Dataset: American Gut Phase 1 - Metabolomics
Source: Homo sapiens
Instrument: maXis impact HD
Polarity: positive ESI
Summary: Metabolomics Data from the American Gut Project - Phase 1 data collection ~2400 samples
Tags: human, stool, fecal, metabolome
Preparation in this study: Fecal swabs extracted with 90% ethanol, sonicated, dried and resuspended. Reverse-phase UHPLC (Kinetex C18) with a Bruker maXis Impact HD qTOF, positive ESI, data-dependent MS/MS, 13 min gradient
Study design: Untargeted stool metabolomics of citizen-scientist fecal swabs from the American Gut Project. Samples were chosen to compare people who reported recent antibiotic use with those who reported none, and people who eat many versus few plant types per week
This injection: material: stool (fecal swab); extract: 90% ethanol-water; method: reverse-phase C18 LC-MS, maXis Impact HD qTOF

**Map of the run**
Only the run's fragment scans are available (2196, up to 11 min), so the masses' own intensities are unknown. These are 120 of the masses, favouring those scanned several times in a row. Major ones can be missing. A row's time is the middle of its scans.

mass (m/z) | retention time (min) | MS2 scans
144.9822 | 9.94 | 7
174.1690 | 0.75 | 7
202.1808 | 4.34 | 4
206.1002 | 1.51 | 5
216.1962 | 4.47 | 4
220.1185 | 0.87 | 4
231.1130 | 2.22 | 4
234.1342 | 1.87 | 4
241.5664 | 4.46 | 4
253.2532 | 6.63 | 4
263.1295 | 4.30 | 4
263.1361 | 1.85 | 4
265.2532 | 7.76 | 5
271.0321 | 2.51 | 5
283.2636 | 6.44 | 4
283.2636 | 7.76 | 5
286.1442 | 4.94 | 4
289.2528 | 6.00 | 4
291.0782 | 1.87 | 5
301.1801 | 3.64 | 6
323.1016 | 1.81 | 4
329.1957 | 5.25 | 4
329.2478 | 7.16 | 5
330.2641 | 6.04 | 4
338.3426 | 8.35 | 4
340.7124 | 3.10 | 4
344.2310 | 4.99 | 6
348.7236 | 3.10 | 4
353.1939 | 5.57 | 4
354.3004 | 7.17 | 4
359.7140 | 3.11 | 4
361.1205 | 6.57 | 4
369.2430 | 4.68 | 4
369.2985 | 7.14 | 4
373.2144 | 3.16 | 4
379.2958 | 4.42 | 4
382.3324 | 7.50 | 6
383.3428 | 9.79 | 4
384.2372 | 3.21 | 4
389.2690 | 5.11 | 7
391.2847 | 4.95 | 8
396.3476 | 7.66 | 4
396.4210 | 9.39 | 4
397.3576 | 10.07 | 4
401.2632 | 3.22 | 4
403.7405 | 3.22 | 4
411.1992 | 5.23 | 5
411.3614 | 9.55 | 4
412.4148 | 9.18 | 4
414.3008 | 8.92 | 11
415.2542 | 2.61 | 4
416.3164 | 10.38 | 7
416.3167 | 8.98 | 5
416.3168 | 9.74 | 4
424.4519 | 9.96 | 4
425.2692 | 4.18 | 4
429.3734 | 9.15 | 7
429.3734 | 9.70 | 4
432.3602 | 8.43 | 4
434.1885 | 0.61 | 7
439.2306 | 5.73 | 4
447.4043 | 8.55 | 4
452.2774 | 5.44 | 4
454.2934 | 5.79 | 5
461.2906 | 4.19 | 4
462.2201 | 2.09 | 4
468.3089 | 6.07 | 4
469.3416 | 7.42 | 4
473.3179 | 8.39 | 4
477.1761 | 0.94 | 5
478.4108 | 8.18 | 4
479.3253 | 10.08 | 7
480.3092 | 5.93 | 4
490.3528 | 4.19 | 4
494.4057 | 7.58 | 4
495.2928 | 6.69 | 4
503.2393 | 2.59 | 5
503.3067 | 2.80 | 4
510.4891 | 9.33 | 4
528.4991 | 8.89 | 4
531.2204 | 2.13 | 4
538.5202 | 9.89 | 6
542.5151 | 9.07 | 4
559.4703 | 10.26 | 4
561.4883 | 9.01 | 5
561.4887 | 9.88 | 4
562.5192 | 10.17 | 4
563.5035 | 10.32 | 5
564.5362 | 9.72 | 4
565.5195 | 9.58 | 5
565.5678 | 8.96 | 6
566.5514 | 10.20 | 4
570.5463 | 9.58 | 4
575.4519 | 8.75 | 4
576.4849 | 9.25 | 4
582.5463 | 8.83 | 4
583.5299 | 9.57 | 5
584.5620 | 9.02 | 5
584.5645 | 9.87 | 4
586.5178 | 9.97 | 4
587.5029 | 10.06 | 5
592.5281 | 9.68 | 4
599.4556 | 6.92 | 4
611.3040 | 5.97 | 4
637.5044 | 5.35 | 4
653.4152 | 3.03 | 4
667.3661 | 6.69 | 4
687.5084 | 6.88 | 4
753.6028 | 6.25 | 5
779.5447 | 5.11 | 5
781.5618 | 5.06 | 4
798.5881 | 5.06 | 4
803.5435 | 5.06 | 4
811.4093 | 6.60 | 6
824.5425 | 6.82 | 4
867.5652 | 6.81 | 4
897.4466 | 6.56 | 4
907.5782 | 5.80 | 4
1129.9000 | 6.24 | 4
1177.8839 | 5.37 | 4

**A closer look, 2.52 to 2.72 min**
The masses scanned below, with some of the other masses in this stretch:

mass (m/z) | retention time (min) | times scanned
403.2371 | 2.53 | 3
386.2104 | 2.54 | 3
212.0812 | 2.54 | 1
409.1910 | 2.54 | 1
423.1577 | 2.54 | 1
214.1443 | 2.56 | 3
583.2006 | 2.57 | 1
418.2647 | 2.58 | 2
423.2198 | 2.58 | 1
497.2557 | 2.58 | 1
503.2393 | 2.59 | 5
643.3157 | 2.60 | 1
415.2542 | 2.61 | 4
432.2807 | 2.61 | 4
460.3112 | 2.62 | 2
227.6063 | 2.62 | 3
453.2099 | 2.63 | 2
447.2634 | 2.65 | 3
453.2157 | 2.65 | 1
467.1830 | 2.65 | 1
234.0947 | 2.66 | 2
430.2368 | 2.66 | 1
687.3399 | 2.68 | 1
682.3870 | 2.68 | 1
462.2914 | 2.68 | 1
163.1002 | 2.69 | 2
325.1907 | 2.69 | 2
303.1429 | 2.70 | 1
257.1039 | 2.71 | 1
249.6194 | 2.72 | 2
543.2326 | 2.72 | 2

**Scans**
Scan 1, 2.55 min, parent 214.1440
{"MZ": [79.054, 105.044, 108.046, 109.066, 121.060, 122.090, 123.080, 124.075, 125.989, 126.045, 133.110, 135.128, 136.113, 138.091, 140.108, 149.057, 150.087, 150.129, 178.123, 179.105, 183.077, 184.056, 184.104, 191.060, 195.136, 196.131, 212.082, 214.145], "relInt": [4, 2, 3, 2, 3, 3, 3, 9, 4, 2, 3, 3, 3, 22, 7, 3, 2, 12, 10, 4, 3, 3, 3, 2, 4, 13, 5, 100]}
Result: Ion formula C11H20NO3+; adduct and structure open.

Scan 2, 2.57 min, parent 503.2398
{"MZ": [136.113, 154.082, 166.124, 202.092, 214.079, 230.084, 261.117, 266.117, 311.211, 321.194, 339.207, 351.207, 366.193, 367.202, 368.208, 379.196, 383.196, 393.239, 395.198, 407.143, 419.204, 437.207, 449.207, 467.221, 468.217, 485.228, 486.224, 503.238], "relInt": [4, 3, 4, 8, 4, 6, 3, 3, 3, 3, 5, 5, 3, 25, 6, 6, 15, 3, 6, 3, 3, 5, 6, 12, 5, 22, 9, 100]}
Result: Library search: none. No confident formula. Neutral losses: 2 H2O to 467.221, 3 H2O to 449.207. Fragments with one fitting formula: 166.124 C10H16NO+, 136.113 C9H14N+.

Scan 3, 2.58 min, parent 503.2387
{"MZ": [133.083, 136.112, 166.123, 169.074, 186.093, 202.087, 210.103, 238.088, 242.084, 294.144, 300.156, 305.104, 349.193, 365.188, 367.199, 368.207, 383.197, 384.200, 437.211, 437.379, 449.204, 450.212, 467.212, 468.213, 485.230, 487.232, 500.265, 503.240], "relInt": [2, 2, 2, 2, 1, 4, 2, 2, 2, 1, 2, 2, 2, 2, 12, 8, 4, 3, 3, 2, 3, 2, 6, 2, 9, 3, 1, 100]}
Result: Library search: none. Candidate ion formulas, none certain: C26H34F2N4O2P+, score 0.11. Neutral losses: H2O to 485.230. Fragments with one fitting formula: 166.123 C10H16NO+, 136.112 C9H14N+.

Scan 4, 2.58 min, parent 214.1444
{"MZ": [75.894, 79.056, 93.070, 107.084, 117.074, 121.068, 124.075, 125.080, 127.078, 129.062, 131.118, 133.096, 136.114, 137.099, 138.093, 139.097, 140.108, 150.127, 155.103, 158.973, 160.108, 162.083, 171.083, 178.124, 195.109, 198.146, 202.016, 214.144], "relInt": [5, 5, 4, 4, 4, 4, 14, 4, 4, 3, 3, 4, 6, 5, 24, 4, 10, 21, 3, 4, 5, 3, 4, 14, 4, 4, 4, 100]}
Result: Ion formula C11H20NO3+; adduct and structure open. This scan alone may not settle the call.

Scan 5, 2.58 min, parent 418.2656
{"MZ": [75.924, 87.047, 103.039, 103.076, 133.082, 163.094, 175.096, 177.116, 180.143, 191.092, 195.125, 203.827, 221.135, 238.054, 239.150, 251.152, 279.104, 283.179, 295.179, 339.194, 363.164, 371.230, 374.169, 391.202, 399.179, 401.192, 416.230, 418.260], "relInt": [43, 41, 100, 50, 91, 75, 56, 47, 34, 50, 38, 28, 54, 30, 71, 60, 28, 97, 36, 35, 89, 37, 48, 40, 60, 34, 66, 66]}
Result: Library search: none. No confident formula. Fragments with one fitting formula: 103.076 C5H11O2+, 103.039 C4H7O3+.

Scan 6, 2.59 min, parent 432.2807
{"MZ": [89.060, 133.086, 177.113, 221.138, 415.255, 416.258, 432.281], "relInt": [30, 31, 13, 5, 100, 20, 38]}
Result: Likely Nonaethylene glycol, OCCOCCOCCOCCOCCOCCOCCOCCOCCO (C18H38O10, [M+NH4]+). (p = 0.87). Likely class: Organooxygen compounds.
Ranked candidates for C18H38O10 [M+NH4]+:
Nonaethylene glycol, OCCOCCOCCOCCOCCOCCOCCOCCOCCO, p=0.87
none of these, p=0.13
Peaks:
m/z 89.060 C4H9O2+ from *CCOCCO
m/z 133.086 C6H13O3+ from *CCOCCOCCO
m/z 177.113 C8H17O4+ from *CCOCCOCCOCCO
m/z 221.138 C10H21O5+ from *CCOCCOCCOCCOCCO
m/z 415.255 C18H39O10+ (loss of NH3)
m/z 432.281 C18H42NO10+ (precursor)

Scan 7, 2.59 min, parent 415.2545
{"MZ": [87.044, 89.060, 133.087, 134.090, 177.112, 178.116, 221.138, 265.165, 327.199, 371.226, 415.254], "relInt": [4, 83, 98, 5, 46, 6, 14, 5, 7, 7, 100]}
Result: Appears at about the same time as scan 6, and together they fit one molecule, C18H38O10, as [M+NH4]+ there and [M+H]+ here. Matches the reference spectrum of Nonaethylene glycol. Formula C18H38O10, ion [M+H]+, structure OCCOCCOCCOCCOCCOCCOCCOCCOCCO. Belongs to Organic oxygen compounds > Organooxygen compounds.
Peaks:
m/z 87.044 C4H7O2+
m/z 89.060 C4H9O2+ from *CCOCCO
m/z 133.087 C6H13O3+ from *CCOCCOCCO
m/z 177.112 C8H17O4+ from *CCOCCOCCOCCO
m/z 221.138 C10H21O5+ from *CCOCCOCCOCCOCCO
m/z 265.165 C12H25O6+ from *CCOCCOCCOCCOCCOCCO
m/z 415.254 C18H39O10+ (precursor)

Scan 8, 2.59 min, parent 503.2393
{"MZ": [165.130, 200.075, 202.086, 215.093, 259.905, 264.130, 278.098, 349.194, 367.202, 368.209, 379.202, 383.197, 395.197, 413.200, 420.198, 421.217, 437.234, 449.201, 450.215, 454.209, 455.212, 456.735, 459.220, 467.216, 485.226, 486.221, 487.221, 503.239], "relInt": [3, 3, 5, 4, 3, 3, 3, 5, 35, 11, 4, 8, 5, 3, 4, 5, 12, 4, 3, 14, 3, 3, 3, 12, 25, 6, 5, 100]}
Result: Tentatively Tyr-C4:0, CCCC(=O)NC(Cc1ccc(O)cc1)C(=O)O or a related isomer (C13H17NO4, [2M+H]+). Another ion of the same compound would help confirm this. (p = 0.63).
Peaks:
m/z 202.086 C12H12NO2+
m/z 367.202 C22H27N2O3+
m/z 368.209 C19H30NO6+
m/z 379.202 C23H27N2O3+
m/z 383.197 C22H27N2O4+
m/z 395.197 C23H27N2O4+
m/z 450.215 C23H32NO8+ (loss of C3H3N)
m/z 454.209 C25H30N2O6+•
m/z 487.221 C26H33NO8+•
m/z 503.239 C26H35N2O8+ (precursor)

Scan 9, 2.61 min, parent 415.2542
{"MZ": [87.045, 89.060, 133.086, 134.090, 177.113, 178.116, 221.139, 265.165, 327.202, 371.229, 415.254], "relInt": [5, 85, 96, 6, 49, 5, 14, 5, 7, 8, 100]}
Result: Appears at about the same time as scan 6, and the two masses fit one molecule, C18H38O10, as [M+NH4]+ there and [M+H]+ here. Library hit: Nonaethylene glycol; C18H38O10; [M+H]+; OCCOCCOCCOCCOCCOCCOCCOCCOCCO.
Peaks:
m/z 87.045 C4H7O2+
m/z 89.060 C4H9O2+ from *CCOCCO
m/z 133.086 C6H13O3+ from *CCOCCOCCO
m/z 177.113 C8H17O4+ from *CCOCCOCCOCCO
m/z 221.139 C10H21O5+ from *CCOCCOCCOCCOCCO
m/z 265.165 C12H25O6+ from *CCOCCOCCOCCOCCOCCO
m/z 327.202 C14H31O8+ from *OCCOCCOCCOCCOCCOCCOCCO
m/z 371.229 C16H35O9+ (loss of C2H4O)
m/z 415.254 C18H39O10+ (precursor)

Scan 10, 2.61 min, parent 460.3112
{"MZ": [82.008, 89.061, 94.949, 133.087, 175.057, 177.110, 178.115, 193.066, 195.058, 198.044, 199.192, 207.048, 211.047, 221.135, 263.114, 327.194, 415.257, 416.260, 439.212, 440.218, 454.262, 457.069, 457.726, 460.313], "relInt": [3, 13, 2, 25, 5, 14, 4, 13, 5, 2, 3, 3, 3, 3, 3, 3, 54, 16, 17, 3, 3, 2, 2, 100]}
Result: Tentative composition C20H46NO10+. This spectrum alone may not be enough to confirm it. (p = 0.59).
Peaks:
m/z 133.087 C6H13O3+
m/z 415.257 C18H39O10+ (loss of C2H7N)
m/z 460.313 C20H46NO10+ (precursor)

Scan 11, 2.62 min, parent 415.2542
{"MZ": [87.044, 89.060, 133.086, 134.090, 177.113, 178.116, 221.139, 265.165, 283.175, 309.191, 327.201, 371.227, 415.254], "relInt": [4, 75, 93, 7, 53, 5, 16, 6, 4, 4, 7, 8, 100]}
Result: Elutes with scan 6, and the two masses fit one molecule, C18H38O10, as [M+NH4]+ there and [M+H]+ here. Neutral formula C18H38O10 ([M+H]+); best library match Nonaethylene glycol, SMILES OCCOCCOCCOCCOCCOCCOCCOCCOCCO.
Peaks:
m/z 87.044 C4H7O2+
m/z 89.060 C4H9O2+ from *CCOCCO
m/z 133.086 C6H13O3+ from *CCOCCOCCO
m/z 177.113 C8H17O4+ from *CCOCCOCCOCCO
m/z 221.139 C10H21O5+ from *CCOCCOCCOCCOCCO
m/z 265.165 C12H25O6+ from *CCOCCOCCOCCOCCOCCO
m/z 283.175 C12H27O7+ from *OCCOCCOCCOCCOCCOCCO
m/z 309.191 C14H29O7+ from *CCOCCOCCOCCOCCOCCOCCO
m/z 327.201 C14H31O8+ from *OCCOCCOCCOCCOCCOCCOCCO
m/z 371.227 C16H35O9+ (loss of C2H4O)
m/z 415.254 C18H39O10+ (precursor)

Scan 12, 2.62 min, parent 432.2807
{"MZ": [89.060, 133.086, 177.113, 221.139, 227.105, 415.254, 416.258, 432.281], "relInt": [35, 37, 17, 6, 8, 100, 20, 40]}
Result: Likely Nonaethylene glycol, OCCOCCOCCOCCOCCOCCOCCOCCOCCO (C18H38O10, [M+NH4]+). (p = 0.87). Likely class: Organooxygen compounds.
Ranked candidates for C18H38O10 [M+NH4]+:
Nonaethylene glycol, OCCOCCOCCOCCOCCOCCOCCOCCOCCO, p=0.87
none of these, p=0.13
Peaks:
m/z 89.060 C4H9O2+ from *CCOCCO
m/z 133.086 C6H13O3+ from *CCOCCOCCO
m/z 177.113 C8H17O4+ from *CCOCCOCCOCCO
m/z 221.139 C10H21O5+ from *CCOCCOCCOCCOCCO
m/z 415.254 C18H39O10+ (loss of NH3)
m/z 432.281 C18H42NO10+ (precursor)

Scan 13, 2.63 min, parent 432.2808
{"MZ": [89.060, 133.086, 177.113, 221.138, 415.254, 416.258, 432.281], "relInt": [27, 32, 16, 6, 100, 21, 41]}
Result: Likely Nonaethylene glycol, OCCOCCOCCOCCOCCOCCOCCOCCOCCO (C18H38O10, [M+NH4]+). (p = 0.87). Likely class: Organooxygen compounds.
Ranked candidates for C18H38O10 [M+NH4]+:
Nonaethylene glycol, OCCOCCOCCOCCOCCOCCOCCOCCOCCO, p=0.87
none of these, p=0.13
Peaks:
m/z 89.060 C4H9O2+ from *CCOCCO
m/z 133.086 C6H13O3+ from *CCOCCOCCO
m/z 177.113 C8H17O4+ from *CCOCCOCCOCCO
m/z 221.138 C10H21O5+ from *CCOCCOCCOCCOCCO
m/z 415.254 C18H39O10+ (loss of NH3)
m/z 432.281 C18H42NO10+ (precursor)

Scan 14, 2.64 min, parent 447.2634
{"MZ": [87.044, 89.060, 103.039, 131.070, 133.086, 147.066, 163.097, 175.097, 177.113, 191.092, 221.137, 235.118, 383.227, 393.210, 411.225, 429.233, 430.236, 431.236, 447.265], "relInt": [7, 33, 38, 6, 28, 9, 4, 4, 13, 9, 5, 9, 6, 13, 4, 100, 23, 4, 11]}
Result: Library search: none. No confident formula. Fragments with one fitting formula: 103.039 C4H7O3+, 89.060 C4H9O2+, 87.044 C4H7O2+. Possible markers: 89.060 (polyethylene glycol unit).

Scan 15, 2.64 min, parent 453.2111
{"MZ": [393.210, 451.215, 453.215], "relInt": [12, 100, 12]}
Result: Appears at about the same time as scan 6, and together they fit one molecule, C18H38O10, as [M+NH4]+ there and [M+K]+ here. The ion is then C18H38KO10+.

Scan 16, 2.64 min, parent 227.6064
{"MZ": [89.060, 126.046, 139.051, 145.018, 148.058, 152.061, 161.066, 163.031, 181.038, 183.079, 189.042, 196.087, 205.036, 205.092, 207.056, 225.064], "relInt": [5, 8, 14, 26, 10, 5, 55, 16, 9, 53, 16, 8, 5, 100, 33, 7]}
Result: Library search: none. No confident formula.

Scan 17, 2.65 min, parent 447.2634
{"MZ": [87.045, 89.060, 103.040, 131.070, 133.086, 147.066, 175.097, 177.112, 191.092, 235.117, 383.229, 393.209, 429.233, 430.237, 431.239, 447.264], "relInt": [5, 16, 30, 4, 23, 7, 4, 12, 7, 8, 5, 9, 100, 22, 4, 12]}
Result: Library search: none. No confident formula. Fragments with one fitting formula: 133.086 C6H13O3+, 103.040 C4H7O3+, 89.060 C4H9O2+, 87.045 C4H7O2+. Possible markers: 133.086 (polyethylene glycol unit), 89.060 (polyethylene glycol unit).

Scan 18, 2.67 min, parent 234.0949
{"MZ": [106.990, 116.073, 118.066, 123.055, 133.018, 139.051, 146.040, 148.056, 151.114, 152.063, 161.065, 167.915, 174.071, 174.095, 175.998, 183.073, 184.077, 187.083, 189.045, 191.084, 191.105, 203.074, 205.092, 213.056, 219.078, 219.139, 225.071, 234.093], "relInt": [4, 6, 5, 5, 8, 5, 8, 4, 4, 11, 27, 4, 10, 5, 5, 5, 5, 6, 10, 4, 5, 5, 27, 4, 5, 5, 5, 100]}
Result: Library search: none. No confident formula. Fragments with one fitting formula: 118.066 C8H8N+.

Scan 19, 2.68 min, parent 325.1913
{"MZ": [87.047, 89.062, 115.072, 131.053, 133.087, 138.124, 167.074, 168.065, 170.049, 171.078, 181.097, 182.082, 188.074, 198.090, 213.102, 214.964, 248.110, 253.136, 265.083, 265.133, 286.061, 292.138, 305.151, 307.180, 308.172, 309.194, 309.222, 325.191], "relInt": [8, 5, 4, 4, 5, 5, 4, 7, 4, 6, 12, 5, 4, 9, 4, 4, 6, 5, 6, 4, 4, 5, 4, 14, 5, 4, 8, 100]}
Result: Tentative composition C20H25N2O2+.

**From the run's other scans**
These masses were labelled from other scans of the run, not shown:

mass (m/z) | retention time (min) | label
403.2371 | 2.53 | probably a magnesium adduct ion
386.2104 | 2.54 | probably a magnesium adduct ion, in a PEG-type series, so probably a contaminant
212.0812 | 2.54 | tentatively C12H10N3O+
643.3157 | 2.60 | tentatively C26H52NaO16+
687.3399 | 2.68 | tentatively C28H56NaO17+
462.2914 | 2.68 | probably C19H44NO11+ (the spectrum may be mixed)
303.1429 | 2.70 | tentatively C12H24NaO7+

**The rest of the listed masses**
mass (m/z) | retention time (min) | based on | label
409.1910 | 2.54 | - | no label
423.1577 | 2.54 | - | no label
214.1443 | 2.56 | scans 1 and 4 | probably C11H20NO3+
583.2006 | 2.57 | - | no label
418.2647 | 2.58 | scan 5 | no label
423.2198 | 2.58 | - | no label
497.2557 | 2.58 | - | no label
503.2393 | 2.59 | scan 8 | tentatively Tyr-C4:0 or an isomer, C13H17NO4 [2M+H]+
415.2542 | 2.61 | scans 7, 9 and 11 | putatively Nonaethylene glycol, C18H38O10 [M+H]+, usually a lab contaminant
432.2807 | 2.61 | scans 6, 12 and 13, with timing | probably [M+NH4]+ of the molecule that gives 415.2542 (putatively Nonaethylene glycol), usually a lab contaminant
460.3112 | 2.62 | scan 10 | tentatively C20H46NO10+
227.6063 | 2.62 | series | probably a PEG-type polymer or detergent, in a series with steps of C2H4O
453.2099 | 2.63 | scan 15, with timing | probably [M+K]+ of the molecule that gives 415.2542 (putatively Nonaethylene glycol), usually a lab contaminant
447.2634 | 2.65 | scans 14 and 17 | no label
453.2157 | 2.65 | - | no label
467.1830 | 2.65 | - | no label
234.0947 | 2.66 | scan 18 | no label
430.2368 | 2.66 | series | probably a PEG-type polymer or detergent, in a series with steps of C2H4O
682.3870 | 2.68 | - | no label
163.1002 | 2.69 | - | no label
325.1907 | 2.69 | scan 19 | tentatively C20H25N2O2+
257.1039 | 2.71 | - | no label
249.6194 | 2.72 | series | probably a PEG-type polymer or detergent, in a series with steps of C2H4O
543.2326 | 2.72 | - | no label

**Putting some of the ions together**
- At 2.61 min, 3 masses probably come from one molecule, putatively Nonaethylene glycol (C18H38O10), usually a lab contaminant: 415.2542 [M+H]+, 432.2807 [M+NH4]+ and 453.2099 [M+K]+.